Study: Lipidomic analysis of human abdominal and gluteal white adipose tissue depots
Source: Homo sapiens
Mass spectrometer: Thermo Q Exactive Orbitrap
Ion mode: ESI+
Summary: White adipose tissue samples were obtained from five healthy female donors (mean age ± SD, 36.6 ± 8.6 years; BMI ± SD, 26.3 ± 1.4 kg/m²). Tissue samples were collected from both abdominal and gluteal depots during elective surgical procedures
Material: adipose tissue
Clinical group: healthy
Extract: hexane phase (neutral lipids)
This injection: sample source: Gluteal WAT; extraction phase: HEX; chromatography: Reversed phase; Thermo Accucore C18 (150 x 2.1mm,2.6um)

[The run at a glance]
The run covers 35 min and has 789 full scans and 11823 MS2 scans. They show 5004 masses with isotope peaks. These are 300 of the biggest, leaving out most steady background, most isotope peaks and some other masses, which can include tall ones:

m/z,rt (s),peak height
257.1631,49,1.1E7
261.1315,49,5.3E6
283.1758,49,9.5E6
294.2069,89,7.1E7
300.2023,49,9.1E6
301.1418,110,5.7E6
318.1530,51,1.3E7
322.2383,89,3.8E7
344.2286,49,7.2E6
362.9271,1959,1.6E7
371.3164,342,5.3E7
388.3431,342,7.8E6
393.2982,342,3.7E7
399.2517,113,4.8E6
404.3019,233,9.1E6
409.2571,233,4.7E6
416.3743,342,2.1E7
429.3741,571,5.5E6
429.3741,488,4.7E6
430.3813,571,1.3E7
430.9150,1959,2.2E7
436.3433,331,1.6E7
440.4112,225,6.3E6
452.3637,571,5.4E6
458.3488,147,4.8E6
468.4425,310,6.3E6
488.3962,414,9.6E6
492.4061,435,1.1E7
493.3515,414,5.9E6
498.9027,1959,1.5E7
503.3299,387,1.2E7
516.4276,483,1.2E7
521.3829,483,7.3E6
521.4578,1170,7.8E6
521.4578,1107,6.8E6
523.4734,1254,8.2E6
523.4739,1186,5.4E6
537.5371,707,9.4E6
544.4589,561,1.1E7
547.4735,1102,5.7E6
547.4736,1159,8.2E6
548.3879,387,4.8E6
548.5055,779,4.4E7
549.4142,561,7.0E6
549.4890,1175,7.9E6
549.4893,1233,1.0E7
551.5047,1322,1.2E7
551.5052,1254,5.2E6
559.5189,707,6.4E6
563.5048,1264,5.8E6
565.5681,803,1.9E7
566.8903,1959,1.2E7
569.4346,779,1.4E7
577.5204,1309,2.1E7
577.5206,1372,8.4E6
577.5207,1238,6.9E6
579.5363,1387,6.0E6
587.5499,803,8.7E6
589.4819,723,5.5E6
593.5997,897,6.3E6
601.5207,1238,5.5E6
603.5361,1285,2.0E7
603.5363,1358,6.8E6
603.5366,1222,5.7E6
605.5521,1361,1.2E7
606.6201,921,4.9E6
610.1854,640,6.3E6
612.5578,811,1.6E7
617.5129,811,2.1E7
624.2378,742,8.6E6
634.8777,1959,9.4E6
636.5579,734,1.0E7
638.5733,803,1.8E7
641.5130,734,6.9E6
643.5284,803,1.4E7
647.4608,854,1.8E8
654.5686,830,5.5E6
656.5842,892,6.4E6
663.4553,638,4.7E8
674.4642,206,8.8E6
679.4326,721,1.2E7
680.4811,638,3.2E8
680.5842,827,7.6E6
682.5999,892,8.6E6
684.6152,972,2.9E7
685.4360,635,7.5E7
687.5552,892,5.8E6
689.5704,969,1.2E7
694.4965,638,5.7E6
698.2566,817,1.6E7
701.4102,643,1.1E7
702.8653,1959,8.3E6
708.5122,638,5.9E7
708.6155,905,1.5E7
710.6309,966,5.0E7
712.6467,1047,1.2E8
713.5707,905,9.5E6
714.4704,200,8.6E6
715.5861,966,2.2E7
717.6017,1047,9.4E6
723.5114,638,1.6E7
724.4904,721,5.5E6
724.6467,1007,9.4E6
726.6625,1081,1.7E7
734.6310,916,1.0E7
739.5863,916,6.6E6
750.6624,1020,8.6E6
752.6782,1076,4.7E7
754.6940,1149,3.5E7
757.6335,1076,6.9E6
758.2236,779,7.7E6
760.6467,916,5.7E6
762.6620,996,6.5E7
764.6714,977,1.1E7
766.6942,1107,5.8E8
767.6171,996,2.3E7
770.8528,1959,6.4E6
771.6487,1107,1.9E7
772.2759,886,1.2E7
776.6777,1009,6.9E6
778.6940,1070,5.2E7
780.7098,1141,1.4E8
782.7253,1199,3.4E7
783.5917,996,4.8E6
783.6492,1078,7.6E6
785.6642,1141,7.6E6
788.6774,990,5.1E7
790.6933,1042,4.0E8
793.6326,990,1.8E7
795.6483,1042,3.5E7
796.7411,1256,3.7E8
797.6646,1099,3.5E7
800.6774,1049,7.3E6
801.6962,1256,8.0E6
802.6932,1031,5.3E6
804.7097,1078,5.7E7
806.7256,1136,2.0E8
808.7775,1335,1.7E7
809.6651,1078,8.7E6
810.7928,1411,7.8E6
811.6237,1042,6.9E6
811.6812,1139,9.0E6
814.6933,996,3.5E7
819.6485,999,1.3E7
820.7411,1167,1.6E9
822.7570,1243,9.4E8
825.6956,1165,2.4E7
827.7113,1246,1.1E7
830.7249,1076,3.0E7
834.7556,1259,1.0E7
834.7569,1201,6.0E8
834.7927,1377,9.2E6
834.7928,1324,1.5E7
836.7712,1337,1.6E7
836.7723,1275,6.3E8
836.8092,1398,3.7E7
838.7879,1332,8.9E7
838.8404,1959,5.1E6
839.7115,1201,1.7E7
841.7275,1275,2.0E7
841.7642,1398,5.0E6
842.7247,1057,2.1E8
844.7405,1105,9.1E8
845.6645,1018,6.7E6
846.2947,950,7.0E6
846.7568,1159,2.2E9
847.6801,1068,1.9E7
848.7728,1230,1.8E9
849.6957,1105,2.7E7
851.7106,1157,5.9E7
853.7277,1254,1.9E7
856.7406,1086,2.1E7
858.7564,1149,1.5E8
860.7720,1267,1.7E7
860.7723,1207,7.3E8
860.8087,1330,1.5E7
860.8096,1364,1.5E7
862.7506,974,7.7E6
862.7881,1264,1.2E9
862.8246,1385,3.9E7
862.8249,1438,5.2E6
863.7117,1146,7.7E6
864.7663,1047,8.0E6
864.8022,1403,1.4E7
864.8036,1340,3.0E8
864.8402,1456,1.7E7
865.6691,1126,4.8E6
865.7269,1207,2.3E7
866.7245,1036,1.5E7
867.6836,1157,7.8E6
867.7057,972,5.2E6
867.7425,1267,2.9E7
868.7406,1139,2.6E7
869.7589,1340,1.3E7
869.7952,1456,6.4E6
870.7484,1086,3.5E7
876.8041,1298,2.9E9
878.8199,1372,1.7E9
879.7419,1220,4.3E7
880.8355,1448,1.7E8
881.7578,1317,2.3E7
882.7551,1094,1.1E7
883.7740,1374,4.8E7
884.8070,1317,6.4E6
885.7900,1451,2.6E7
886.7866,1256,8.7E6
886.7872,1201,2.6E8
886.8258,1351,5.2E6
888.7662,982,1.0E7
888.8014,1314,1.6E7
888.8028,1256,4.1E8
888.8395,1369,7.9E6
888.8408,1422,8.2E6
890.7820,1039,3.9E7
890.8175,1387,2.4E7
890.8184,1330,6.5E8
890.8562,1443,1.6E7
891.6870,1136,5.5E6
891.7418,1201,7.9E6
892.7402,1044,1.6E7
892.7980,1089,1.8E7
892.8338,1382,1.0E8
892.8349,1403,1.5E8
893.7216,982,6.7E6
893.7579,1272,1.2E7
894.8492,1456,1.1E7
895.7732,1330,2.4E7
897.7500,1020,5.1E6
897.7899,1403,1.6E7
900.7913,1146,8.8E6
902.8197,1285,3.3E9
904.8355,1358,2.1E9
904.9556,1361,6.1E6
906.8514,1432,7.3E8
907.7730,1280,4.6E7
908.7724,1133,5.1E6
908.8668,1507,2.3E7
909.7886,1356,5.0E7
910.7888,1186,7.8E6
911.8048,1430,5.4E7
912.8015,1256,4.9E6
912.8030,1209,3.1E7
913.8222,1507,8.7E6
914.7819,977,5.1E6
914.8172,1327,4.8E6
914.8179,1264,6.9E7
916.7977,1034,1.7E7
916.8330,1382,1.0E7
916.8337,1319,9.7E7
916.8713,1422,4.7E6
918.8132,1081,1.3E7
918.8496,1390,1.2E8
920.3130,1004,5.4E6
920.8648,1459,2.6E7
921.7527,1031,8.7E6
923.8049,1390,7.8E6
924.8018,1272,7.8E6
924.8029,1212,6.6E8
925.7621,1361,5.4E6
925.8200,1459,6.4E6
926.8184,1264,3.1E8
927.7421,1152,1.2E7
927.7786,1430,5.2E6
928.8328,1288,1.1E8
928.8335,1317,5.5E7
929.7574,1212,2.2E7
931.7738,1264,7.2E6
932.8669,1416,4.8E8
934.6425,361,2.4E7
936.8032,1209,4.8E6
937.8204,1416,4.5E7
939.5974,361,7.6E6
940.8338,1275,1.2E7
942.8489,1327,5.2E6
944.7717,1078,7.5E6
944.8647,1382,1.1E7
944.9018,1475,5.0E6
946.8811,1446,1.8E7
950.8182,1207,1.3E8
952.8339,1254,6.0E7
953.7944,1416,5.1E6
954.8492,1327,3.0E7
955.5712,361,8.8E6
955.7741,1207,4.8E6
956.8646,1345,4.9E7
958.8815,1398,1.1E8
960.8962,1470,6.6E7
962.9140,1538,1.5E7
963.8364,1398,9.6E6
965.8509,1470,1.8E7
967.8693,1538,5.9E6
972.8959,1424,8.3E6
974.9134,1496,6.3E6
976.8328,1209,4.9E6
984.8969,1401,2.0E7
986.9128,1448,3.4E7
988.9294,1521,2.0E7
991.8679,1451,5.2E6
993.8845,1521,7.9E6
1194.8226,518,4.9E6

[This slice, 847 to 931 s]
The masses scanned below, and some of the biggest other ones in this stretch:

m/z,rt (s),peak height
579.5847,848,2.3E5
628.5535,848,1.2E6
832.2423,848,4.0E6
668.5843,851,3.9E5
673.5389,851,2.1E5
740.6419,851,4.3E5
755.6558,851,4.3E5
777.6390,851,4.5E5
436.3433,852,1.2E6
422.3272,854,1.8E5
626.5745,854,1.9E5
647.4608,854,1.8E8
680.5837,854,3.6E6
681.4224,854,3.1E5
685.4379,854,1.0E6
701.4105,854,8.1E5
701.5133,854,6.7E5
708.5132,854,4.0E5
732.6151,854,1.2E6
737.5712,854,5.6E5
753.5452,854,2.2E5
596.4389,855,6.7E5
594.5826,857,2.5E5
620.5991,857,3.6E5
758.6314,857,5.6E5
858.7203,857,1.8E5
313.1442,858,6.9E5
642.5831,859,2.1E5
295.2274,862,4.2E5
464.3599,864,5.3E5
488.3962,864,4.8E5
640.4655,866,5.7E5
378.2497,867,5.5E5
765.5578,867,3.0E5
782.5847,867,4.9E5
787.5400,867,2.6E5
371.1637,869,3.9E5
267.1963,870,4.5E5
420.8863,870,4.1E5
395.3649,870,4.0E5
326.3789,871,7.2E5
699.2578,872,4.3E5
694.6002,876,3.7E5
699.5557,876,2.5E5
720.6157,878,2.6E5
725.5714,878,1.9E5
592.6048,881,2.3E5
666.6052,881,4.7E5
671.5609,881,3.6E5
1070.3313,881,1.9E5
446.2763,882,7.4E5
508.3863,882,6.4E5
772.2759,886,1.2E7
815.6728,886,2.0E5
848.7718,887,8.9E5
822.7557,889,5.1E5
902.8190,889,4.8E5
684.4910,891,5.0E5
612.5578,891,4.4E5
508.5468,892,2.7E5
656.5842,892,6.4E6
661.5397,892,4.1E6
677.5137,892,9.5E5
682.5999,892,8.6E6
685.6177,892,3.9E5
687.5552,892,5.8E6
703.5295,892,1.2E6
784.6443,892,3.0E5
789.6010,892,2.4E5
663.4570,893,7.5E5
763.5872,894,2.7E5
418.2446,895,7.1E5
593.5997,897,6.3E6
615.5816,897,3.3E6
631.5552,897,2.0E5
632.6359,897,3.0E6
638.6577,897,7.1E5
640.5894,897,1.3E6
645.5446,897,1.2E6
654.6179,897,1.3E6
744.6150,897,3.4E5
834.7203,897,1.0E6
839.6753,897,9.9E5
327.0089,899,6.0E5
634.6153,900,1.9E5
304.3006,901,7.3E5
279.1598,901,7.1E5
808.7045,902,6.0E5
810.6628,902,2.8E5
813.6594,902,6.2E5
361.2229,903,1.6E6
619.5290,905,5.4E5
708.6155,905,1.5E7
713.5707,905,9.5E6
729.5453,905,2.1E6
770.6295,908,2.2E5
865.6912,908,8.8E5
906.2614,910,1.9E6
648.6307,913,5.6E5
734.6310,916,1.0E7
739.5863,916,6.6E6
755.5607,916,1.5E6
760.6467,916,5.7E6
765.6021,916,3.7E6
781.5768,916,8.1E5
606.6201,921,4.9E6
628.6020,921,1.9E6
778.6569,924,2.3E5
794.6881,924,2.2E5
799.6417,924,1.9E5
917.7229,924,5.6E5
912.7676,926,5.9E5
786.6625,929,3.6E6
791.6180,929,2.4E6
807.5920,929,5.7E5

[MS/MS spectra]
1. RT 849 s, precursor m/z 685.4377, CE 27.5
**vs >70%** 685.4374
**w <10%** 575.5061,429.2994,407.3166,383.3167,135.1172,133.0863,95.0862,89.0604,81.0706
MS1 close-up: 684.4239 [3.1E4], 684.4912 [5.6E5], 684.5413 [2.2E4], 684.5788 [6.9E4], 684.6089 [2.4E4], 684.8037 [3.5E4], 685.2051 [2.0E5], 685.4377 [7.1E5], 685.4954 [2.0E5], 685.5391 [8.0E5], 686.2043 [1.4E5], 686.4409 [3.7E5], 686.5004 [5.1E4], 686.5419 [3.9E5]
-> Ion formula C42H63NaO4P+; adduct and structure open. This ion alone may not settle the call. The spectrum may be mixed.

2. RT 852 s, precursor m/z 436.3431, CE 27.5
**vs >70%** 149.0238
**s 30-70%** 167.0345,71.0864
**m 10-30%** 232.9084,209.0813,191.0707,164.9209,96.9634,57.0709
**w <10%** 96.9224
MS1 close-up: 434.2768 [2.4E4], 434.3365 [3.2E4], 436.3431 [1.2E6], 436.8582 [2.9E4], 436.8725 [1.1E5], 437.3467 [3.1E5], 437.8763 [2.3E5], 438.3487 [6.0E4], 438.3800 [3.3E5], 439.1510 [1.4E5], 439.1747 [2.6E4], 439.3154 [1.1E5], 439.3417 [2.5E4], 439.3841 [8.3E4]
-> [M+NH4]+ of C26H42O4; a weak lead is Diisononyl phthalate, CC(C)CCCCCCOC(=O)c1ccccc1C(=O)OCCCCCCC(C)C or something close to it.
Peaks:
  m/z 57.0709 C4H9+
  m/z 71.0864 C5H11+
  m/z 149.0238 C8H5O3+
  m/z 167.0345 C8H7O4+
  m/z 191.0707 C11H11O3+
  m/z 209.0813 C11H13O4+
Candidates for C26H42O4 [M+NH4]+, with the chance of each:
  0.27 Diisononyl phthalate, CC(C)CCCCCCOC(=O)c1ccccc1C(=O)OCCCCCCC(C)C
  0.03 3-O-pentadecyl 1-O-propyl benzene-1,3-dicarboxylate, CCCCCCCCCCCCCCCOC(=O)c1cccc(C(=O)OCCC)c1
  0.03 Dinonyl phthalate, CCCCCCCCCOC(=O)c1ccccc1C(=O)OCCCCCCCCC
  0.03 Octyl decyl phthalate, CCCCCCCCCCOC(=O)c1ccccc1C(=O)OCCCCCCCC
  0.64 not listed

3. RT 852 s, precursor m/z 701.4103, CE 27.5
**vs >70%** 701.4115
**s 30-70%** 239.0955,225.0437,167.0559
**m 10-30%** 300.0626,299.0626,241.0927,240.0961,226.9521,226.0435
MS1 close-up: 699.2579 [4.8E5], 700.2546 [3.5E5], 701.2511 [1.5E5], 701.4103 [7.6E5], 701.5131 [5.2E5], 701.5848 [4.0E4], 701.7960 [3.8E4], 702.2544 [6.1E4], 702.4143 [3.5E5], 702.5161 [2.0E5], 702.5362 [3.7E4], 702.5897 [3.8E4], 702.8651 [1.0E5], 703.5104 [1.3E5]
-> Best ion formula, uncertain: C42H63KO4P+. This ion alone may not settle the call.

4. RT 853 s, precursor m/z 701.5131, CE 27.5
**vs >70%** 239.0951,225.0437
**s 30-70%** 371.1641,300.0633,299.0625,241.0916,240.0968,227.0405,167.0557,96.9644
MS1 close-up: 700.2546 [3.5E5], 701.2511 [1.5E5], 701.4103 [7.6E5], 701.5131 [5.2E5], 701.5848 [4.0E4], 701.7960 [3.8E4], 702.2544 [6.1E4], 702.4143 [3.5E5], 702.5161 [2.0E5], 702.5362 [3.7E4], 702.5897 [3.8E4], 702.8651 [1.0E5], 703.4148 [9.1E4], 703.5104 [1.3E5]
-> Ion formula C41H74KO6+; adduct and structure open. This ion alone may not settle the call. Much of the strong signal is not assigned to this ion. The spectrum may be mixed.

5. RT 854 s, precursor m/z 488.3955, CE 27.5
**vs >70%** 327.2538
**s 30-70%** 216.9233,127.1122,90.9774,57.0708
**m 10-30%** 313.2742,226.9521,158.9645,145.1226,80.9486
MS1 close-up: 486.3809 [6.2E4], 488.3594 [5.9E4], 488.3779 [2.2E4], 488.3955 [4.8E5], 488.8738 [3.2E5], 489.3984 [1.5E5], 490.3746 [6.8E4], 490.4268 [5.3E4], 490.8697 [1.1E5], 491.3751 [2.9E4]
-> Best ion formula, uncertain: C27H54NO6+.
Peaks:
  m/z 57.0708 C4H9+
  m/z 127.1122 C8H15O+
  m/z 145.1226 C8H17O2+
  m/z 327.2538 C19H35O4+

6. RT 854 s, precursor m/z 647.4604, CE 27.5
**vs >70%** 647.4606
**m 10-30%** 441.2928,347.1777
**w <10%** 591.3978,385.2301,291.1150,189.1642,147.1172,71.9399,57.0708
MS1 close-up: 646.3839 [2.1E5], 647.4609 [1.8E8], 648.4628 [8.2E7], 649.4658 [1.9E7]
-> Tentatively Irgafos 168, CC(C)(C)c1ccc(OP(Oc2ccc(C(C)(C)C)cc2C(C)(C)C)Oc2ccc(C(C)(C)C)cc2C(C)(C)C)c(C(C)(C)C)c1 (C42H63O3P, [M+H]+). Class: Benzene and substituted derivatives.
Peaks:
  m/z 57.0708 C4H9+
  m/z 147.1172 C11H15+
  m/z 189.1642 C14H21+
  m/z 591.3978 C38H56O3P+
  m/z 647.4606 C42H64O3P+ precursor
Candidates for C42H63O3P [M+H]+, with the chance of each:
  0.60 Irgafos 168, CC(C)(C)c1ccc(OP(Oc2ccc(C(C)(C)C)cc2C(C)(C)C)Oc2ccc(C(C)(C)C)cc2C(C)(C)C)c(C(C)(C)C)c1
  0.04 tris(3,5-ditert-butylphenyl) phosphite, CC(C)(C)c1cc(OP(Oc2cc(C(C)(C)C)cc(C(C)(C)C)c2)Oc2cc(C(C)(C)C)cc(C(C)(C)C)c2)cc(C(C)(C)C)c1
  0.36 not listed

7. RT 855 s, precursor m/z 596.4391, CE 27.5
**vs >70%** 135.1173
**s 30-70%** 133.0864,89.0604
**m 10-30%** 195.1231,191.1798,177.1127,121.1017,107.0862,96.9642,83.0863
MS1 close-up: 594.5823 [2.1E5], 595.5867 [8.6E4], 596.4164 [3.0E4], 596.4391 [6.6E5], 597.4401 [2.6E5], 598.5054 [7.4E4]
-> Best ion formula, uncertain: C30H62NO10+.
Peaks:
  m/z 83.0863 C6H11+
  m/z 89.0604 C4H9O2+
  m/z 107.0862 C8H11+
  m/z 133.0864 C6H13O3+
  m/z 177.1127 C8H17O4+
  m/z 191.1798 C14H23+
  m/z 195.1231 C8H19O5+

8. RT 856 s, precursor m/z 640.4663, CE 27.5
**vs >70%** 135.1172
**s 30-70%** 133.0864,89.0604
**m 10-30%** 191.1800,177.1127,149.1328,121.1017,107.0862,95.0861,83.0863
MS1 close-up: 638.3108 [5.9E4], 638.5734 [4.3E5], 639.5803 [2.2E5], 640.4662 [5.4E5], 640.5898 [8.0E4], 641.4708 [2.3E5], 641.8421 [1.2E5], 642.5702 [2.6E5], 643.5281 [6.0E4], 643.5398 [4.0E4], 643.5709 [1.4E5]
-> Best ion formula, uncertain: C32H66NO11+. The call may need more than this one scan.
Peaks:
  m/z 83.0863 C6H11+
  m/z 89.0604 C4H9O2+
  m/z 95.0861 C7H11+
  m/z 107.0862 C8H11+
  m/z 133.0864 C6H13O3+
  m/z 177.1127 C8H17O4+
  m/z 191.1800 C14H23+

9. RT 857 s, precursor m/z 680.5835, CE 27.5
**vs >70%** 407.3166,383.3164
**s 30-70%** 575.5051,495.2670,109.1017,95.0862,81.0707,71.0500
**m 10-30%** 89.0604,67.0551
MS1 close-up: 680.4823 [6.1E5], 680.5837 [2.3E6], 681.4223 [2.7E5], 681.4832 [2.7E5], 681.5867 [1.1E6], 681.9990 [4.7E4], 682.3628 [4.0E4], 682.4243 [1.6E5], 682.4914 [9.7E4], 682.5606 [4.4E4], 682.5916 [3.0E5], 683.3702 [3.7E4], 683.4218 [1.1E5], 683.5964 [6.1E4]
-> triacylglycerol; TG 38:2; C41H74O6; [M+NH4]+. Only the total of carbons and double bonds is known.
Peaks:
  m/z 67.0551 C5H7+
  m/z 71.0500 C4H7O+
  m/z 81.0707 C6H9+
  m/z 95.0862 C7H11+
  m/z 109.1017 C8H13+
  m/z 383.3164 C23H43O4+
  m/z 407.3166 C25H43O4+
  m/z 575.5051 C37H67O4+

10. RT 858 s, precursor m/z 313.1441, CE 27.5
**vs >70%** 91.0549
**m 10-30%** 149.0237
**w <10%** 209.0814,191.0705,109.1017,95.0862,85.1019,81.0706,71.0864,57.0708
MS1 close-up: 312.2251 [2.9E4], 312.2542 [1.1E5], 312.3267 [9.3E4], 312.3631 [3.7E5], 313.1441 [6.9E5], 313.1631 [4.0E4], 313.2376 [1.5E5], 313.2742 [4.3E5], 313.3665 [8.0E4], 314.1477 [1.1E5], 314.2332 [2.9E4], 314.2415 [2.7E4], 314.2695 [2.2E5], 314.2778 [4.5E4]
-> [M+H]+ of C19H20O4; probably Benzyl butyl phthalate, CCCCOC(=O)c1ccccc1C(=O)OCc1ccccc1 or a near isomer. Class: Benzene and substituted derivatives. The spectrum may be mixed.
Peaks:
  m/z 57.0708 C4H9+
  m/z 71.0864 C5H11+
  m/z 81.0706 C6H9+
  m/z 85.1019 C6H13+
  m/z 91.0549 C7H7+
  m/z 95.0862 C7H11+
  m/z 109.1017 C8H13+
  m/z 149.0237 C8H5O3+
  m/z 191.0705 C11H11O3+
  m/z 209.0814 C11H13O4+

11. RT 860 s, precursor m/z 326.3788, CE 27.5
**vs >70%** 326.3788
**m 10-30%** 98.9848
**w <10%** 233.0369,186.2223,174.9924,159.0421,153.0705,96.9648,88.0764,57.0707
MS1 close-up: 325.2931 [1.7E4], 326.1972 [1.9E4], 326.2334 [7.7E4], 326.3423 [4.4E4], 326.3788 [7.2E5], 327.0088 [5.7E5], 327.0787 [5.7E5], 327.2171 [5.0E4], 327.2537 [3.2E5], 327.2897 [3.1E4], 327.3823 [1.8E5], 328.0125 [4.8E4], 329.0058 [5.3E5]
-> Best ion formula, uncertain: C22H48N+.

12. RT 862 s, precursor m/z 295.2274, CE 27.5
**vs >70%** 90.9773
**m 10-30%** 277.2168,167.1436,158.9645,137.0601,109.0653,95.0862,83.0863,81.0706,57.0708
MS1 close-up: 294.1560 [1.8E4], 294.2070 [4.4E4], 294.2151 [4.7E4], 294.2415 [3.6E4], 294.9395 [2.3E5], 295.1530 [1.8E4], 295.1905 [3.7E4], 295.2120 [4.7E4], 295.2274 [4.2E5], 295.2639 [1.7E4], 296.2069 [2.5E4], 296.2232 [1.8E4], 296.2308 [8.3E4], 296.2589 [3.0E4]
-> Likely formula C18H30O3 ([M+H]+, ion C18H31O3+). Much of the strong signal is not assigned to this ion.

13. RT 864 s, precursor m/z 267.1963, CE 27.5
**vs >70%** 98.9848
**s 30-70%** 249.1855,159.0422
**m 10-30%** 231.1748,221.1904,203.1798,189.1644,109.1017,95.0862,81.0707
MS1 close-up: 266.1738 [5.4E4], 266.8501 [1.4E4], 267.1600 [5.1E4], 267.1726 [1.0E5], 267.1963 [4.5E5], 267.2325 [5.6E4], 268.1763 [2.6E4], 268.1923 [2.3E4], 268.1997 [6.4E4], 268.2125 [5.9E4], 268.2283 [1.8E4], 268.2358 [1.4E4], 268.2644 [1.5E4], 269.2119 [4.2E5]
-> Ion formula C16H27O3+; adduct and structure open.
Peaks:
  m/z 81.0707 C6H9+
  m/z 95.0862 C7H11+
  m/z 109.1017 C8H13+
  m/z 189.1644 C14H21+
  m/z 203.1798 C15H23+
  m/z 221.1904 C15H25O+
  m/z 231.1748 C16H23O+
  m/z 249.1855 C16H25O2+

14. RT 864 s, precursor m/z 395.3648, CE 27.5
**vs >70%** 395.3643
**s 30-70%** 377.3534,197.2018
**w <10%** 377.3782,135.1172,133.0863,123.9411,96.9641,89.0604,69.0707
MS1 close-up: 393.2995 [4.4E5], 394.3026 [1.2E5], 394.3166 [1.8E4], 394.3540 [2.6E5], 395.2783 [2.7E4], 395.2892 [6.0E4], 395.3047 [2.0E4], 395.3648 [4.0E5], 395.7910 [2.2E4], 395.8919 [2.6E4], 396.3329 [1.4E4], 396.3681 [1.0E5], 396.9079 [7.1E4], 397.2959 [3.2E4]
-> Best ion formula, uncertain: C24H47N2O2+.

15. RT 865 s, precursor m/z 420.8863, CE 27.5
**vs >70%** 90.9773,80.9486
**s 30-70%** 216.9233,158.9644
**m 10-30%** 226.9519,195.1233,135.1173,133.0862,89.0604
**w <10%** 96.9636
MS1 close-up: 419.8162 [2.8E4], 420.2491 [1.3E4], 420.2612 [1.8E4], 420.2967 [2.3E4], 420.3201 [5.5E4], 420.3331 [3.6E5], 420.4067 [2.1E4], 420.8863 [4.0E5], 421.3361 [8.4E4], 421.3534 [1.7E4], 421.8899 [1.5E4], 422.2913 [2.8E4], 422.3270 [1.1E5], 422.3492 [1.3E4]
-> Reads as inorganic or metal-containing ion.

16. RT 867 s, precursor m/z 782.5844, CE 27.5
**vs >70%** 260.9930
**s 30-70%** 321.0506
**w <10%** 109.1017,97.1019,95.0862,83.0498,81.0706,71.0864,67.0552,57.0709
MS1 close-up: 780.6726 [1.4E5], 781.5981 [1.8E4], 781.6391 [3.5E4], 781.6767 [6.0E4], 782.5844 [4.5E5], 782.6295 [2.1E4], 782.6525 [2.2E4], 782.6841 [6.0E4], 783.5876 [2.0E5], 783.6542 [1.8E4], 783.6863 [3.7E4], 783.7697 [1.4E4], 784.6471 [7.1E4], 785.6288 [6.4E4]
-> Low-mass fragments fit 109.1017 C8H13+, 95.0862 C7H11+, 83.0498 C5H7O+, 81.0706 C6H9+.

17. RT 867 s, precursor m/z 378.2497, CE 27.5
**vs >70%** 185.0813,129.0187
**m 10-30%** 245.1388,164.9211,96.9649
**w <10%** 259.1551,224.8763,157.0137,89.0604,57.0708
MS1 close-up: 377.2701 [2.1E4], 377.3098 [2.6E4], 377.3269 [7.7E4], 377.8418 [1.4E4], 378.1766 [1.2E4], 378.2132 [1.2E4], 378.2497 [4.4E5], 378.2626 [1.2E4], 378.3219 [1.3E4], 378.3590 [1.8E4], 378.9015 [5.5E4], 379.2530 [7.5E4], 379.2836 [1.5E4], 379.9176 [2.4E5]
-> [M+NH4]+ of C18H32O7, probably Tributyl citrate, CCCCOC(=O)CC(O)(CC(=O)OCCCC)C(=O)OCCCC.
Peaks:
  m/z 57.0708 C4H9+ from *CCCC
  m/z 89.0604 C4H9O2+
  m/z 129.0187 C5H5O4+
  m/z 157.0137 C6H5O5+
  m/z 185.0813 C9H13O4+
  m/z 245.1388 C12H21O5+ from *C(O)(CC(=O)OCCCC)C(=O)OCCCC
  m/z 259.1551 C13H23O5+
Candidates for C18H32O7 [M+NH4]+, with the chance of each:
  0.71 Tributyl citrate, CCCCOC(=O)CC(O)(CC(=O)OCCCC)C(=O)OCCCC
  0.05 tris(2-methylpropyl) 2-hydroxypropane-1,2,3-tricarboxylate, CC(C)COC(=O)CC(O)(CC(=O)OCC(C)C)C(=O)OCC(C)C
  0.03 dibutyl 2-(1-butylperoxyethenyl)-2-hydroxybutanedioate, C=C(OOCCCC)C(O)(CC(=O)OCCCC)C(=O)OCCCC
  0.21 not listed

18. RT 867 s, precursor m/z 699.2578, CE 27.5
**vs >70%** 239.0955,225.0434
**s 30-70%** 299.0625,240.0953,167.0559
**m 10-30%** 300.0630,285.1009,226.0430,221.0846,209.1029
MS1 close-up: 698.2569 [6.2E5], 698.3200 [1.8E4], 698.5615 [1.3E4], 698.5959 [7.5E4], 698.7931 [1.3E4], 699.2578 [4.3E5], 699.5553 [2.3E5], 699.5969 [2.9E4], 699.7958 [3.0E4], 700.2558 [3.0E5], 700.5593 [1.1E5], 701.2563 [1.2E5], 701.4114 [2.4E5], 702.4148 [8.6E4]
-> Not annotated.

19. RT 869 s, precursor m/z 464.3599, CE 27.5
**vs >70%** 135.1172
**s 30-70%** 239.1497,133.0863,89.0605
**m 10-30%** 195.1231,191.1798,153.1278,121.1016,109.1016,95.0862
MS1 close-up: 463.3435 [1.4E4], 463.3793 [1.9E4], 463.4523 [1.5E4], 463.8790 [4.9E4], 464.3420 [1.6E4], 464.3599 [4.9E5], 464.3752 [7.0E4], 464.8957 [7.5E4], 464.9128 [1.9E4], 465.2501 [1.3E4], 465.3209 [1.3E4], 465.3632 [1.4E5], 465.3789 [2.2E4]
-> Best ion formula, uncertain: C24H50NO7+. The call may need more than this one scan.
Peaks:
  m/z 95.0862 C7H11+
  m/z 109.1016 C8H13+
  m/z 153.1278 C10H17O+
  m/z 191.1798 C14H23+
  m/z 195.1231 C8H19O5+
  m/z 239.1497 C10H23O6+
Candidates for C24H46O7 [M+NH4]+, with the chance of each:
  0.48 Tetraethylene glycol di(2-ethylhexanoate), CCCCC(CC)C(=O)OCCOCCOCCOCCOC(=O)C(CC)CCCC
  0.03 2-[2-[2-(2-octanoyloxyethoxy)ethoxy]ethoxy]ethyl octanoate, CCCCCCCC(=O)OCCOCCOCCOCCOC(=O)CCCCCCC
  0.49 not listed

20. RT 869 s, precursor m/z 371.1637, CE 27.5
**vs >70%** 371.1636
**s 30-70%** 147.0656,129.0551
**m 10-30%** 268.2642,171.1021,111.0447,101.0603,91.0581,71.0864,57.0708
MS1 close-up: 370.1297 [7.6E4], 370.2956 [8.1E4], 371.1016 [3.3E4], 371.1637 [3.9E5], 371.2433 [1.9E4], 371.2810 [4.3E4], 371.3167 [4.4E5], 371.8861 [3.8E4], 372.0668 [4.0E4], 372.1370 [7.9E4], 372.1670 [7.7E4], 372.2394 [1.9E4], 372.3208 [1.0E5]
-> Low-mass fragments fit 129.0551 C6H9O3+, 111.0447 C6H7O2+, 101.0603 C5H9O2+, 71.0864 C5H11+. The spectrum may be mixed.

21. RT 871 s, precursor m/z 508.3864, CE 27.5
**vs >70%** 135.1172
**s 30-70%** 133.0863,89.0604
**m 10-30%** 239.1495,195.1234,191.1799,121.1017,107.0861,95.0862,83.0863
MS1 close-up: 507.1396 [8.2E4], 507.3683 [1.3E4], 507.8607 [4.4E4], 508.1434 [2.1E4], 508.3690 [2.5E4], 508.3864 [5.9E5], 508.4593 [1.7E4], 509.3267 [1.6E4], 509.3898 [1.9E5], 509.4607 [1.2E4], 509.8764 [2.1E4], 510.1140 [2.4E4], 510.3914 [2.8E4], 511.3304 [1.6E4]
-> Likely formula C26H50O8 ([M+NH4]+, ion C26H54NO8+).
Peaks:
  m/z 83.0863 C6H11+
  m/z 89.0604 C4H9O2+
  m/z 95.0862 C7H11+
  m/z 107.0861 C8H11+
  m/z 133.0863 C6H13O3+
  m/z 191.1799 C14H23+
  m/z 195.1234 C8H19O5+
  m/z 239.1495 C10H23O6+

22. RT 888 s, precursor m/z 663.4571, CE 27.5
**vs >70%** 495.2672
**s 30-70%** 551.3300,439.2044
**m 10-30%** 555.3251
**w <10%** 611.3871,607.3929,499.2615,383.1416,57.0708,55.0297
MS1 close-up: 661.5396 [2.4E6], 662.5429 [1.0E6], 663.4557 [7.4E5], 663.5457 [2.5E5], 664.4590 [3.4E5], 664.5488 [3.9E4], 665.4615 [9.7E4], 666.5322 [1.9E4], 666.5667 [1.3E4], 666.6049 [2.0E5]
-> [M+H]+, C42H63O4P, CC(C)(C)c1ccc(OP(=O)(Oc2ccc(C(C)(C)C)cc2C(C)(C)C)Oc2ccc(C(C)(C)C)cc2C(C)(C)C)c(C(C)(C)C)c1, Tris(2,4-di-tert-butylphenyl)phosphate [level 2]. (Organic phosphoric acids and derivatives).
Peaks:
  m/z 383.1416 C22H24O4P+
  m/z 439.2044 C26H32O4P+
  m/z 495.2672 C30H40O4P+
  m/z 551.3300 C34H48O4P+
  m/z 607.3929 C38H56O4P+

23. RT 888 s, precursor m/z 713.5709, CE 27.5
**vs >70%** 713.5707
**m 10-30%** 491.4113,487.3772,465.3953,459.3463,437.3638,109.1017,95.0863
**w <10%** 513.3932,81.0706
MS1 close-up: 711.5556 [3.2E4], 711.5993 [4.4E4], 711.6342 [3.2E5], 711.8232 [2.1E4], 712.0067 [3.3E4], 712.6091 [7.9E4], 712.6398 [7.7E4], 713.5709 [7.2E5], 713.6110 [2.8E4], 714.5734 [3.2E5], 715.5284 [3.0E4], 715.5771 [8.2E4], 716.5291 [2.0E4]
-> Best ion formula, uncertain: C43H78NaO6+.
Peaks:
  m/z 81.0706 C6H9+
  m/z 95.0863 C7H11+
  m/z 109.1017 C8H13+
  m/z 459.3463 C27H48NaO4+
  m/z 487.3772 C29H52NaO4+
  m/z 513.3932 C31H54NaO4+
  m/z 713.5707 C43H78NaO6+ precursor

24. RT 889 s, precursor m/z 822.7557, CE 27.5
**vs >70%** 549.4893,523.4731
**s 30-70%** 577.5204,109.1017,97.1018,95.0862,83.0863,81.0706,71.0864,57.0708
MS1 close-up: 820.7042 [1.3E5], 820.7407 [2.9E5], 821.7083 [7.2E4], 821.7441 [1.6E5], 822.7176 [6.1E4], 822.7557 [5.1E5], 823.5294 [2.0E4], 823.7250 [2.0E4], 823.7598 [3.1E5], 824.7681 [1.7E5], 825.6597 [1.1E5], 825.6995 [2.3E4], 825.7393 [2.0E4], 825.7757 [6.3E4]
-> Level 3: TG 48:1 | C51H96O6 | [M+NH4]+. Sum composition; the individual chains are not resolved.
Peaks:
  m/z 57.0708 C4H9+
  m/z 71.0864 C5H11+
  m/z 81.0706 C6H9+
  m/z 83.0863 C6H11+
  m/z 95.0862 C7H11+
  m/z 97.1018 C7H13+
  m/z 109.1017 C8H13+
  m/z 523.4731 C33H63O4+
  m/z 549.4893 C35H65O4+
  m/z 577.5204 C37H69O4+

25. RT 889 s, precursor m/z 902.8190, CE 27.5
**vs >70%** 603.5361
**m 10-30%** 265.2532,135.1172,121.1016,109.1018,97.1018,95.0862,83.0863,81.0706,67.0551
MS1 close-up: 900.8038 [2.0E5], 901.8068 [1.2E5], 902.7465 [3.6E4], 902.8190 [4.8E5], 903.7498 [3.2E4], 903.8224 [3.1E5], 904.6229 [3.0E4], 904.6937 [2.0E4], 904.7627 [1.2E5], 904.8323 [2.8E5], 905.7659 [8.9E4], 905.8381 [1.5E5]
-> [M+NH4]+ of TG 54:3, C57H104O6 (rule-based lipid annotation).
Peaks:
  m/z 67.0551 C5H7+
  m/z 81.0706 C6H9+
  m/z 83.0863 C6H11+
  m/z 95.0862 C7H11+
  m/z 97.1018 C7H13+
  m/z 109.1018 C8H13+
  m/z 265.2532 C18H33O+
  m/z 603.5361 C39H71O4+

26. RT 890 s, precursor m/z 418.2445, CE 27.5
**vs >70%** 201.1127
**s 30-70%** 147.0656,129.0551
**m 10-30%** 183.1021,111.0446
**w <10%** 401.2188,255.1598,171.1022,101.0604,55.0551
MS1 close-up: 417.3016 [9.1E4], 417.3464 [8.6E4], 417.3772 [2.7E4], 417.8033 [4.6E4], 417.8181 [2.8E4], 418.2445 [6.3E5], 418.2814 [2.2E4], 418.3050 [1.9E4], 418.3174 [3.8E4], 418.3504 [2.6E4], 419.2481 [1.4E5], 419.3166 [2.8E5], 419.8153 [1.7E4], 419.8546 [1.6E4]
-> Ion formula C20H36NO8+; adduct and structure open.
Peaks:
  m/z 55.0551 C4H7+
  m/z 101.0604 C5H9O2+
  m/z 111.0446 C6H7O2+
  m/z 129.0551 C6H9O3+
  m/z 147.0656 C6H11O4+
  m/z 171.1022 C9H15O3+
  m/z 183.1021 C10H15O3+
  m/z 201.1127 C10H17O4+
  m/z 255.1598 C14H23O4+
  m/z 401.2188 C20H33O8+

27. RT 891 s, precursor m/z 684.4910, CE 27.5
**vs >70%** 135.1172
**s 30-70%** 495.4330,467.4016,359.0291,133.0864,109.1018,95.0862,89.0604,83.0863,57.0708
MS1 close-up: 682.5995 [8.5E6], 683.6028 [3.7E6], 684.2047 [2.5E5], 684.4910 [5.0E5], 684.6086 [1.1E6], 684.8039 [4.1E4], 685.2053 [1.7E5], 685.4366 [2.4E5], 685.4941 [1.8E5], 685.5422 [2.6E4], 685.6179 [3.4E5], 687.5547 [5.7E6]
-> Best ion formula, uncertain: C34H70NO12+. The call may need more than this one scan. The spectrum may be mixed.
Peaks:
  m/z 57.0708 C4H9+
  m/z 83.0863 C6H11+
  m/z 89.0604 C4H9O2+
  m/z 95.0862 C7H11+
  m/z 109.1018 C8H13+
  m/z 133.0864 C6H13O3+

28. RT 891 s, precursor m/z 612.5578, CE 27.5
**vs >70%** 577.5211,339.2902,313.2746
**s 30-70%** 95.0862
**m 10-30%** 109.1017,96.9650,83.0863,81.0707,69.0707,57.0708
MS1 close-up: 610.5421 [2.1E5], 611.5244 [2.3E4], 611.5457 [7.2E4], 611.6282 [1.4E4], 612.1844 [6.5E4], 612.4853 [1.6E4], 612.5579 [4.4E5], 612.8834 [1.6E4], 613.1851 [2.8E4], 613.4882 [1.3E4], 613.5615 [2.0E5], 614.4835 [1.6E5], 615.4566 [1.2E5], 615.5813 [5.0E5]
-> Fragments are those of a diacylglycerol. Mass fits DG 16:0_18:1, C37H70O5, as [M+NH4]+.
Peaks:
  m/z 57.0708 C4H9+
  m/z 69.0707 C5H9+
  m/z 81.0707 C6H9+
  m/z 83.0863 C6H11+
  m/z 95.0862 C7H11+
  m/z 109.1017 C8H13+
  m/z 313.2746 C19H37O3+
  m/z 339.2902 C21H39O3+
  m/z 577.5211 C37H69O4+

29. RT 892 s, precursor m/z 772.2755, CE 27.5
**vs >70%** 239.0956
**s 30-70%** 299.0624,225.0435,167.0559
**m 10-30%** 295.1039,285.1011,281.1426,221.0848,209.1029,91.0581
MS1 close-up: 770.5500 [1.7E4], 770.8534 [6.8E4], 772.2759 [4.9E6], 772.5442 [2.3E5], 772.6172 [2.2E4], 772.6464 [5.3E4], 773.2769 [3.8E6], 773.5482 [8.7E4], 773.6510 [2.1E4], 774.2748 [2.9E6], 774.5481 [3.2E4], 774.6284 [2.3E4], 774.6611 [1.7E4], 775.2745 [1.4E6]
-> Reads as siloxane background ion.

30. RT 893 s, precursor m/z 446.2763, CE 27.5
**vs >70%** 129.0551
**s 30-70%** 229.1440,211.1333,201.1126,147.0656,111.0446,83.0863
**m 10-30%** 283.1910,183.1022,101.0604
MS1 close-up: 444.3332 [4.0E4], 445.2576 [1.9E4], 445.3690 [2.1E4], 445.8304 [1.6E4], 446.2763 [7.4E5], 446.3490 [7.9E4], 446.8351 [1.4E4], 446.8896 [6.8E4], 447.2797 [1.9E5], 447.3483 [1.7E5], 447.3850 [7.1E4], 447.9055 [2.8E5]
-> Likely formula C22H36O8 ([M+NH4]+, ion C22H40NO8+).
Peaks:
  m/z 83.0863 C6H11+
  m/z 101.0604 C5H9O2+
  m/z 111.0446 C6H7O2+
  m/z 129.0551 C6H9O3+
  m/z 147.0656 C6H11O4+
  m/z 183.1022 C10H15O3+
  m/z 201.1126 C10H17O4+
  m/z 211.1333 C12H19O3+
  m/z 229.1440 C12H21O4+
  m/z 283.1910 C16H27O4+
Candidates for C22H36O8 [M+NH4]+, with the chance of each:
  0.09 O=C1CCCCC(=O)OCCCCOC(=O)CCCCC(=O)OCCCCCCO1 (in silico)
  0.04 CC1(C)COC(=O)CCCCC(=O)OCC(C)(C)COC(=O)CCCCC(=O)OC1
  0.03 O=C1CCCCCCC(=O)OCCCCOC(=O)CCCCC(=O)OCCCCO1 (in silico)
  0.84 not listed

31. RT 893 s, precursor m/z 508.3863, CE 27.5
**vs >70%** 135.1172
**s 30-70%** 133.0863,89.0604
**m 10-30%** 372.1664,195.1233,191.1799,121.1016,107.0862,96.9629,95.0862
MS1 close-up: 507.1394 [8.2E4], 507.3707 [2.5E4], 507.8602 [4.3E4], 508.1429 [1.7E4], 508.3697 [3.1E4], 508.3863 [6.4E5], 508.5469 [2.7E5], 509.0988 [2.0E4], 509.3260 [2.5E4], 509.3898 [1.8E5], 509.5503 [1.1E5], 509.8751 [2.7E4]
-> Likely formula C26H50O8 ([M+NH4]+, ion C26H54NO8+).
Peaks:
  m/z 89.0604 C4H9O2+
  m/z 95.0862 C7H11+
  m/z 107.0862 C8H11+
  m/z 133.0863 C6H13O3+
  m/z 191.1799 C14H23+
  m/z 195.1233 C8H19O5+

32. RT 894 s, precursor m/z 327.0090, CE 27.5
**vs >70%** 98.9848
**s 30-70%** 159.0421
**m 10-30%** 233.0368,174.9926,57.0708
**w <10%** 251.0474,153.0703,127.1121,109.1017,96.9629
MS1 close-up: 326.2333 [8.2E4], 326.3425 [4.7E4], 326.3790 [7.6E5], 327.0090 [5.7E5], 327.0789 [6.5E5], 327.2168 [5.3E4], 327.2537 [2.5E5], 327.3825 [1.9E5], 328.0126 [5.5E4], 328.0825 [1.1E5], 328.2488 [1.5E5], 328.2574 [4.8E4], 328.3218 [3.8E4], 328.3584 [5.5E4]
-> Best ion formula, uncertain: C9H19Cl3O4P+. The spectrum may be mixed.

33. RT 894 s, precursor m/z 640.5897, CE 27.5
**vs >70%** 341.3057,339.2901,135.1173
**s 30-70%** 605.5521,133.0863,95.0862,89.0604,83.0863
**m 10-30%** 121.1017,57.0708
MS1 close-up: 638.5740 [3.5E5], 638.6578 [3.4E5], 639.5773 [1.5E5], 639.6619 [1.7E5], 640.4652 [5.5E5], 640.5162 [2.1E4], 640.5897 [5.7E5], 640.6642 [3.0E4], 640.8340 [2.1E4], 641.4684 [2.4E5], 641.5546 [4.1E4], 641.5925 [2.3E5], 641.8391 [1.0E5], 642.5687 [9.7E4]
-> Ion formula C39H78NO5+; adduct and structure open. Class: Glycerolipids. The spectrum may be mixed.
Peaks:
  m/z 57.0708 C4H9+
  m/z 83.0863 C6H11+
  m/z 95.0862 C7H11+
  m/z 339.2901 C21H39O3+
  m/z 605.5521 C39H73O4+

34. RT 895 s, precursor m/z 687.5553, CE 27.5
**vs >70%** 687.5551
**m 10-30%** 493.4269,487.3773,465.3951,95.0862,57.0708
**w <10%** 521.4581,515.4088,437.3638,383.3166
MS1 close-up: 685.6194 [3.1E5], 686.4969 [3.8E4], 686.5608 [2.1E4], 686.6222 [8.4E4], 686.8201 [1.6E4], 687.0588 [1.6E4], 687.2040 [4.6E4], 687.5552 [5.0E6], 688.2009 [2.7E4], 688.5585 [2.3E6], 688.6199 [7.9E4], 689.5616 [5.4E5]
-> Likely formula C41H76O6 ([M+Na]+, ion C41H76NaO6+).
Peaks:
  m/z 57.0708 C4H9+
  m/z 95.0862 C7H11+
  m/z 487.3773 C29H52NaO4+
  m/z 515.4088 C31H56NaO4+
  m/z 687.5551 C41H76NaO6+ precursor

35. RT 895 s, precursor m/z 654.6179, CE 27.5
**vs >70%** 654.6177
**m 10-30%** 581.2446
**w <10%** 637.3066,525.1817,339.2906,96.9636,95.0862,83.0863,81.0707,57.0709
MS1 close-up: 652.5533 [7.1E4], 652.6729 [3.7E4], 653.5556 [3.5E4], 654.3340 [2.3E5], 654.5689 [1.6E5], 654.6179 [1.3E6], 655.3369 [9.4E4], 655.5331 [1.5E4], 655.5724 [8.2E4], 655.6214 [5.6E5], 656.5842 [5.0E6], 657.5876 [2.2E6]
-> Ion formula C42H81NNaO2+; adduct and structure open. This ion alone may not settle the call.

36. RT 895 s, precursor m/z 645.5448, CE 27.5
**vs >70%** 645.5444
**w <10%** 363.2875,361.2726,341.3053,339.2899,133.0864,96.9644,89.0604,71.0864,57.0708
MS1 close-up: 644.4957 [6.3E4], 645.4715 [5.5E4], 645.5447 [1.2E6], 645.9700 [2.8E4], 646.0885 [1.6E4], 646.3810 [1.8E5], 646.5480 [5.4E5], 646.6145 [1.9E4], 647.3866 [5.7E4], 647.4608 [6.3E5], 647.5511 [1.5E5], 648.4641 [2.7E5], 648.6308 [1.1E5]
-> Ion formula C39H74NaO5+; adduct and structure open.

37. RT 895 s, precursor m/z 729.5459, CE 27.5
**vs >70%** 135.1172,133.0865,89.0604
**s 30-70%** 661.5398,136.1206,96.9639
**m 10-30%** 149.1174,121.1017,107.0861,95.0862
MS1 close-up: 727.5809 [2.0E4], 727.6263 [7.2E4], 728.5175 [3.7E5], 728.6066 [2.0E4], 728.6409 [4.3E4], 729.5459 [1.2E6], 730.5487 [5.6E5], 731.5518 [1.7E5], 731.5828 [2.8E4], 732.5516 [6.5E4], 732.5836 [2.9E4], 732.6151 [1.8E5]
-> Appears at about the same time as scan 23, and the two masses fit one molecule, C43H78O6, as [M+Na]+ there and [M+K]+ here. That would make the ion C43H78KO6+.
Peaks:
  m/z 95.0862 C7H11+
  m/z 107.0861 C8H11+

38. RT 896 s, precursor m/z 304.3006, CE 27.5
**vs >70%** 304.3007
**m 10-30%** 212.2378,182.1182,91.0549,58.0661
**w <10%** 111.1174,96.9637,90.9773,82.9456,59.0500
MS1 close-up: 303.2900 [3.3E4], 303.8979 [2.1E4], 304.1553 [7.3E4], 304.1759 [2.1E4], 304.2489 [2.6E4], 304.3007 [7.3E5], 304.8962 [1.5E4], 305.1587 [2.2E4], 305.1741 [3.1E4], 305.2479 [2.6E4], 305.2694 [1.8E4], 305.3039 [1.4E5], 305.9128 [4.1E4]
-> [M]+ of C21H38N: Benzododecinium, CCCCCCCCCCCC[N+](C)(C)Cc1ccccc1, or an isomer much like it.
Peaks:
  m/z 58.0661 C3H8N+
  m/z 91.0549 C7H7+
  m/z 111.1174 C8H15+
  m/z 212.2378 C14H30N+
  m/z 304.3007 C21H38N+ precursor

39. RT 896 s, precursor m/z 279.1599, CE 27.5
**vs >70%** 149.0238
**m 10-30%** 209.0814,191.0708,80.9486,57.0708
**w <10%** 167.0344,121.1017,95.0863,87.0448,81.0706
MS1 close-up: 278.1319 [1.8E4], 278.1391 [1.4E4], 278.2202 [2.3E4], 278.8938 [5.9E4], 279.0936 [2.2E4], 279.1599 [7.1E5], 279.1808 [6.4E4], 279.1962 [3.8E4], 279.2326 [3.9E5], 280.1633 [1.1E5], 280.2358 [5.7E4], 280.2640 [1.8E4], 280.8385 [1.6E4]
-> Likely formula C16H22O4 ([M+H]+, ion C16H23O4+). Class: Benzene and substituted derivatives.
Peaks:
  m/z 57.0708 C4H9+
  m/z 81.0706 C6H9+
  m/z 87.0448 C4H7O2+
  m/z 95.0863 C7H11+
  m/z 149.0238 C8H5O3+
  m/z 167.0344 C8H7O4+
  m/z 191.0708 C11H11O3+
  m/z 209.0814 C11H13O4+
Candidates for C16H22O4 [M+H]+, with the chance of each:
  0.06 2-O-pentan-2-yl 1-O-propyl benzene-1,2-dicarboxylate, CCCOC(=O)c1ccccc1C(=O)OC(C)CCC
  0.04 Dibutyl phthalate, CCCCOC(=O)c1ccccc1C(=O)OCCCC
  0.03 Diisobutyl phthalate, CC(C)COC(=O)c1ccccc1C(=O)OCC(C)C
  0.87 not listed

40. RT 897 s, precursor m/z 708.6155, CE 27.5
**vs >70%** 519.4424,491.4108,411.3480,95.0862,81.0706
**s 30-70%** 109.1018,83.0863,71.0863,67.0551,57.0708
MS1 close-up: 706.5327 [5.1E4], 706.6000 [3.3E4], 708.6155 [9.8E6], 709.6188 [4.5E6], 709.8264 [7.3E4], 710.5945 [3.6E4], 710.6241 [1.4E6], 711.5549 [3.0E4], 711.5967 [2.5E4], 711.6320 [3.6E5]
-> Elutes with scan 23, and together they fit one molecule, C43H78O6, as [M+Na]+ there and [M+NH4]+ here. triacylglycerol; TG 40:2; C43H78O6; [M+NH4]+. Only the total of carbons and double bonds is known.
Peaks:
  m/z 57.0708 C4H9+
  m/z 67.0551 C5H7+
  m/z 71.0863 C5H11+
  m/z 81.0706 C6H9+
  m/z 83.0863 C6H11+
  m/z 95.0862 C7H11+
  m/z 109.1018 C8H13+
  m/z 411.3480 C25H47O4+
  m/z 491.4108 C31H55O4+
  m/z 519.4424 C33H59O4+

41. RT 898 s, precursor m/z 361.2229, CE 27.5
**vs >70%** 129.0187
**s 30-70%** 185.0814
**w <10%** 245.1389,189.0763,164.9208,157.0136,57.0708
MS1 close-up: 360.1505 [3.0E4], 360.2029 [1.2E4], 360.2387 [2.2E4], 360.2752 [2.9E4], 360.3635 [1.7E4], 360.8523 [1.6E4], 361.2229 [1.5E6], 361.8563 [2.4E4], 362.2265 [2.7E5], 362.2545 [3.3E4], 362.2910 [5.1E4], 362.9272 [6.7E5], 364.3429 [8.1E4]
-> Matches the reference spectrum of Tributyl citrate. Formula C18H32O7, ion [M+H]+, structure CCCCOC(=O)CC(O)(CC(=O)OCCCC)C(=O)OCCCC. (Carboxylic acids and derivatives).
Peaks:
  m/z 57.0708 C4H9+ from *CCCC
  m/z 129.0187 C5H5O4+
  m/z 157.0136 C6H5O5+
  m/z 185.0814 C9H13O4+

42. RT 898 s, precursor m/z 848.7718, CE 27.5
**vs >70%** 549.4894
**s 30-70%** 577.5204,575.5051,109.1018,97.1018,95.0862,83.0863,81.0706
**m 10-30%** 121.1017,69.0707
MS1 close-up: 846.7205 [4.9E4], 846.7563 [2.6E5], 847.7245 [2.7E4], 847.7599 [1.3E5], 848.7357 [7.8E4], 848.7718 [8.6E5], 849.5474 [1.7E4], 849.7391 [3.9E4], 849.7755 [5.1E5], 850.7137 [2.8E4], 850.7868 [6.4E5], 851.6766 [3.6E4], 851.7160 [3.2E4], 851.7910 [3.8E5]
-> [M+NH4]+ of TG 50:2, C53H98O6 (rule-based lipid annotation).
Peaks:
  m/z 69.0707 C5H9+
  m/z 81.0706 C6H9+
  m/z 83.0863 C6H11+
  m/z 95.0862 C7H11+
  m/z 97.1018 C7H13+
  m/z 109.1018 C8H13+
  m/z 549.4894 C35H65O4+
  m/z 575.5051 C37H67O4+
  m/z 577.5204 C37H69O4+

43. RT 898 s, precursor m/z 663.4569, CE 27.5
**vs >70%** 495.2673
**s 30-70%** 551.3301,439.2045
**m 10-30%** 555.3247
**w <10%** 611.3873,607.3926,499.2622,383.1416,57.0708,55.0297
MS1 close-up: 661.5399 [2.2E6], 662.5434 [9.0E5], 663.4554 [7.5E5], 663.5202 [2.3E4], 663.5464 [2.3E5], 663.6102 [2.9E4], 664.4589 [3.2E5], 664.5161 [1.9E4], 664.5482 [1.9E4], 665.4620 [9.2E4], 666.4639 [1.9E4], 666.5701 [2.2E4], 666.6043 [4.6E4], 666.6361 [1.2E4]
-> Level 2: Tris(2,4-di-tert-butylphenyl)phosphate | C42H63O4P | [M+H]+ | CC(C)(C)c1ccc(OP(=O)(Oc2ccc(C(C)(C)C)cc2C(C)(C)C)Oc2ccc(C(C)(C)C)cc2C(C)(C)C)c(C(C)(C)C)c1.
Peaks:
  m/z 383.1416 C22H24O4P+
  m/z 439.2045 C26H32O4P+
  m/z 495.2673 C30H40O4P+
  m/z 551.3301 C34H48O4P+
  m/z 607.3926 C38H56O4P+

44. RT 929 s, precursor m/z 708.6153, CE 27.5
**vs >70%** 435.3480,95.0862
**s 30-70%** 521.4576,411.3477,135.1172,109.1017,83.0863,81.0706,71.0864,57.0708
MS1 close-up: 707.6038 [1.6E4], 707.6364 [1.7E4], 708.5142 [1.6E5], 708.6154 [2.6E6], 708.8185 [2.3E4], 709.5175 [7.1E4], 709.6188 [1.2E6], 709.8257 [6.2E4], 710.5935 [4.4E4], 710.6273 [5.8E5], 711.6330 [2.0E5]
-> This mass peaks at the same time as that of scan 23, and together they fit one molecule, C43H78O6, as [M+Na]+ there and [M+NH4]+ here. Level 3: TG 40:2 | C43H78O6 | [M+NH4]+.
Peaks:
  m/z 57.0708 C4H9+
  m/z 71.0864 C5H11+
  m/z 81.0706 C6H9+
  m/z 83.0863 C6H11+
  m/z 95.0862 C7H11+
  m/z 109.1017 C8H13+
  m/z 435.3480 C27H47O4+
  m/z 521.4576 C33H61O4+

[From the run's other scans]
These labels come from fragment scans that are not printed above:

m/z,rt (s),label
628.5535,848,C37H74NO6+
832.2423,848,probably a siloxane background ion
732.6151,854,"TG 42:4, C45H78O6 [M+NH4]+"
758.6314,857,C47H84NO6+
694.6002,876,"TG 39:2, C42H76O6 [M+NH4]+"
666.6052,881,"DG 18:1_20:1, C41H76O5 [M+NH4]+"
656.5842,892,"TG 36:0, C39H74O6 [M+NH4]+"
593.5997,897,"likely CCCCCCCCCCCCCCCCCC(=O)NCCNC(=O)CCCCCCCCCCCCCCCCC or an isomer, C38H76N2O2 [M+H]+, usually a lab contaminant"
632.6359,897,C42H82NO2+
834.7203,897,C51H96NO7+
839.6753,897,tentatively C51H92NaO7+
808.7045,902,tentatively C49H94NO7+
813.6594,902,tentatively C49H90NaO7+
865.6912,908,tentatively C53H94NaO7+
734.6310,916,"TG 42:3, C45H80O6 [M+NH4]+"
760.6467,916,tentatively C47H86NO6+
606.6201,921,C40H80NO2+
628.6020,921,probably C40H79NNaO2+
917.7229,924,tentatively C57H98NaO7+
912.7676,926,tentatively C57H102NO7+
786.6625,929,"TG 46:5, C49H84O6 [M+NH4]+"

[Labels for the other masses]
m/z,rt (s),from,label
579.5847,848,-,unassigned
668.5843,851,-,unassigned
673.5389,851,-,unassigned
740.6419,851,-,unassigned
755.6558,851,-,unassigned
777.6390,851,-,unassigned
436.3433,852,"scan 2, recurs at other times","tentatively Diisononyl phthalate or an isomer, C26H42O4 [M+NH4]+, usually a lab contaminant (perhaps background, or a peak's tail)"
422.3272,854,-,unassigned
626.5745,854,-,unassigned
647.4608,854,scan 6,"tentatively Irgafos 168, C42H63O3P [M+H]+, usually a lab contaminant"
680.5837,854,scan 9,"TG 38:2, C41H74O6 [M+NH4]+"
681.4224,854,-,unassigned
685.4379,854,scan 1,probably C42H63NaO4P+ (the spectrum may be mixed)
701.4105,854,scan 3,tentatively C42H63KO4P+
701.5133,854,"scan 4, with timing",probably [M+K]+ of the molecule that gives 680.5837 (TG 38:2)
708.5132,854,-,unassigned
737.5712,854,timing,probably [M+Na]+ of the molecule that gives 732.6151 (TG 42:4)
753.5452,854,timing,probably [M+K]+ of the molecule that gives 732.6151 (TG 42:4)
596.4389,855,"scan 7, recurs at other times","tentatively C30H62NO10+ (perhaps background, or a peak's tail)"
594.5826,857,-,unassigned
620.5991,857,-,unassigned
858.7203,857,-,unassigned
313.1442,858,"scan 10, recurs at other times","likely Benzyl butyl phthalate or an isomer, C19H20O4 [M+H]+ (the spectrum may be mixed), usually a lab contaminant (perhaps background, or a peak's tail)"
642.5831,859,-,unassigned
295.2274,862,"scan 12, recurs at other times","probably C18H30O3 [M+H]+ (the spectrum may be mixed) (perhaps background, or a peak's tail)"
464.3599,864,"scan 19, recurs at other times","tentatively C24H50NO7+ (perhaps background, or a peak's tail)"
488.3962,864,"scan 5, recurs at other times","tentatively C27H54NO6+ (perhaps background, or a peak's tail)"
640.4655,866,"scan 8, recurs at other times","tentatively C32H66NO11+ (perhaps background, or a peak's tail)"
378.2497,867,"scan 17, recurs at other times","likely Tributyl citrate, C18H32O7 [M+NH4]+, usually a lab contaminant (perhaps background, or a peak's tail)"
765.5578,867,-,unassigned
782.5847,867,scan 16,unassigned
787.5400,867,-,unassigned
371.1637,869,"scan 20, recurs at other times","unassigned (perhaps background, or a peak's tail)"
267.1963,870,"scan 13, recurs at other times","C16H27O3+ (perhaps background, or a peak's tail)"
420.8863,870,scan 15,probably an inorganic or metal-containing ion
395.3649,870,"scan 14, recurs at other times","tentatively C24H47N2O2+ (perhaps background, or a peak's tail)"
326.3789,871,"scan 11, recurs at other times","tentatively C22H48N+ (perhaps background, or a peak's tail)"
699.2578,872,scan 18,unassigned
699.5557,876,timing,probably [M+Na]+ of the molecule that gives 694.6002 (TG 39:2)
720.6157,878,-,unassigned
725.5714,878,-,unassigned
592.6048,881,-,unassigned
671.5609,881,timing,probably [M+Na]+ of the molecule that gives 666.6052 (DG 18:1_20:1)
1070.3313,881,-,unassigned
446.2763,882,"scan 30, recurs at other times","probably C22H36O8 [M+NH4]+ (perhaps background, or a peak's tail)"
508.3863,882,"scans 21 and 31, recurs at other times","probably C26H50O8 [M+NH4]+ (perhaps background, or a peak's tail)"
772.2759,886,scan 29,probably a siloxane background ion
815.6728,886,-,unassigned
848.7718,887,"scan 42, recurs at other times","TG 50:2, C53H98O6 [M+NH4]+ (perhaps background, or a peak's tail)"
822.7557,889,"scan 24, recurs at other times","TG 48:1, C51H96O6 [M+NH4]+ (perhaps background, or a peak's tail)"
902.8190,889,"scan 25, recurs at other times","TG 54:3, C57H104O6 [M+NH4]+ (perhaps background, or a peak's tail)"
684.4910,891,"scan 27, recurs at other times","tentatively C34H70NO12+ (the spectrum may be mixed) (perhaps background, or a peak's tail)"
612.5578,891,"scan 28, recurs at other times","DG 16:0_18:1, C37H70O5 [M+NH4]+ (perhaps background, or a peak's tail)"
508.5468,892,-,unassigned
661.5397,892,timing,probably [M+Na]+ of the molecule that gives 656.5842 (TG 36:0)
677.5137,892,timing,probably [M+K]+ of the molecule that gives 656.5842 (TG 36:0)
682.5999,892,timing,probably [M+NH4]+ of the molecule that gives 687.5552 (C41H76O6)
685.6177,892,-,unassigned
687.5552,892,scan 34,probably C41H76O6 [M+Na]+
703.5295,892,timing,probably [M+K]+ of the molecule that gives 687.5552 (C41H76O6)
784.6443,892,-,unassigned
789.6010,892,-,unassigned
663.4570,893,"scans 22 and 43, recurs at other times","putatively Tris(2,4-di-tert-butylphenyl)phosphate, C42H63O4P [M+H]+, usually a lab contaminant (perhaps background, or a peak's tail)"
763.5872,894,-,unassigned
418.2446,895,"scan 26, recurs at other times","C20H36NO8+ (perhaps background, or a peak's tail)"
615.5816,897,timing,"probably [M+Na]+ of the molecule that gives 593.5997 (C38H76N2O2), usually a lab contaminant"
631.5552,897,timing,"probably [M+K]+ of the molecule that gives 593.5997 (C38H76N2O2), usually a lab contaminant"
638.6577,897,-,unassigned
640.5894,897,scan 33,C39H78NO5+ (the spectrum may be mixed)
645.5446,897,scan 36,probably C39H74NaO5+
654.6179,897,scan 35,probably C42H81NNaO2+
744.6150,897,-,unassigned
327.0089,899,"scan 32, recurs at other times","tentatively C9H19Cl3O4P+ (the spectrum may be mixed) (perhaps background, or a peak's tail)"
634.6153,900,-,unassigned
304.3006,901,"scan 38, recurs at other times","Benzododecinium or an isomer, C21H38N [M]+, usually a lab contaminant (perhaps background, or a peak's tail)"
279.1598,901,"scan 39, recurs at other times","probably C16H22O4 [M+H]+ (perhaps background, or a peak's tail)"
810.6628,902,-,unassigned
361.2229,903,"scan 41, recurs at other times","putatively Tributyl citrate, C18H32O7 [M+H]+, usually a lab contaminant (perhaps background, or a peak's tail)"
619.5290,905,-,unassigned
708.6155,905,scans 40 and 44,"TG 40:2, C43H78O6 [M+NH4]+"
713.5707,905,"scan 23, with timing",probably [M+Na]+ of the molecule that gives 708.6155 (TG 40:2)
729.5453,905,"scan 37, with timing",probably [M+K]+ of the molecule that gives 708.6155 (TG 40:2)
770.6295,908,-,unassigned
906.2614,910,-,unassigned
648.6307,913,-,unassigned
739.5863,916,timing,probably [M+Na]+ of the molecule that gives 734.6310 (TG 42:3)
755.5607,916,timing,probably [M+K]+ of the molecule that gives 734.6310 (TG 42:3)
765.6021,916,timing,probably [M+Na]+ of the molecule that gives 760.6467 (tentatively C47H82O6)
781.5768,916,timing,probably [M+K]+ of the molecule that gives 760.6467 (tentatively C47H82O6)
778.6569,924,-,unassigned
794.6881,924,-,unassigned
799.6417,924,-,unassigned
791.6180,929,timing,probably [M+Na]+ of the molecule that gives 786.6625 (TG 46:5)
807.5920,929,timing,probably [M+K]+ of the molecule that gives 786.6625 (TG 46:5)

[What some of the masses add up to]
- At 854 s, 2 masses probably come from one molecule, TG 38:2 (C41H74O6): 680.5837 [M+NH4]+ and 701.5133 [M+K]+.
- At 854 s, 3 masses probably come from one molecule, TG 42:4 (C45H78O6): 732.6151 [M+NH4]+, 737.5712 [M+Na]+ and 753.5452 [M+K]+.
- At 876 s, 2 masses probably come from one molecule, TG 39:2 (C42H76O6): 694.6002 [M+NH4]+ and 699.5557 [M+Na]+.
- At 881 s, 2 masses probably come from one molecule, DG 18:1_20:1 (C41H76O5): 666.6052 [M+NH4]+ and 671.5609 [M+Na]+.
- At 892 s, 3 masses probably come from one molecule, TG 36:0 (C39H74O6): 656.5842 [M+NH4]+, 661.5397 [M+Na]+ and 677.5137 [M+K]+.
- At 892 s, 3 masses probably come from one molecule, C41H76O6: 687.5552 [M+Na]+, 682.5999 [M+NH4]+ and 703.5295 [M+K]+.
- At 897 s, 3 masses probably come from one molecule, likely CCCCCCCCCCCCCCCCCC(=O)NCCNC(=O)CCCCCCCCCCCCCCCCC or an isomer (C38H76N2O2), usually a lab contaminant: 593.5997 [M+H]+, 615.5816 [M+Na]+ and 631.5552 [M+K]+.
- At 905 s, 3 masses probably come from one molecule, TG 40:2 (C43H78O6): 708.6155 [M+NH4]+, 713.5707 [M+Na]+ and 729.5453 [M+K]+.
- At 916 s, 3 masses probably come from one molecule, TG 42:3 (C45H80O6): 734.6310 [M+NH4]+, 739.5863 [M+Na]+ and 755.5607 [M+K]+.
- At 916 s, 3 masses probably come from one molecule, C47H82O6: 760.6467 [M+NH4]+, 765.6021 [M+Na]+ and 781.5768 [M+K]+.
- At 929 s, 3 masses probably come from one molecule, TG 46:5 (C49H84O6): 786.6625 [M+NH4]+, 791.6180 [M+Na]+ and 807.5920 [M+K]+.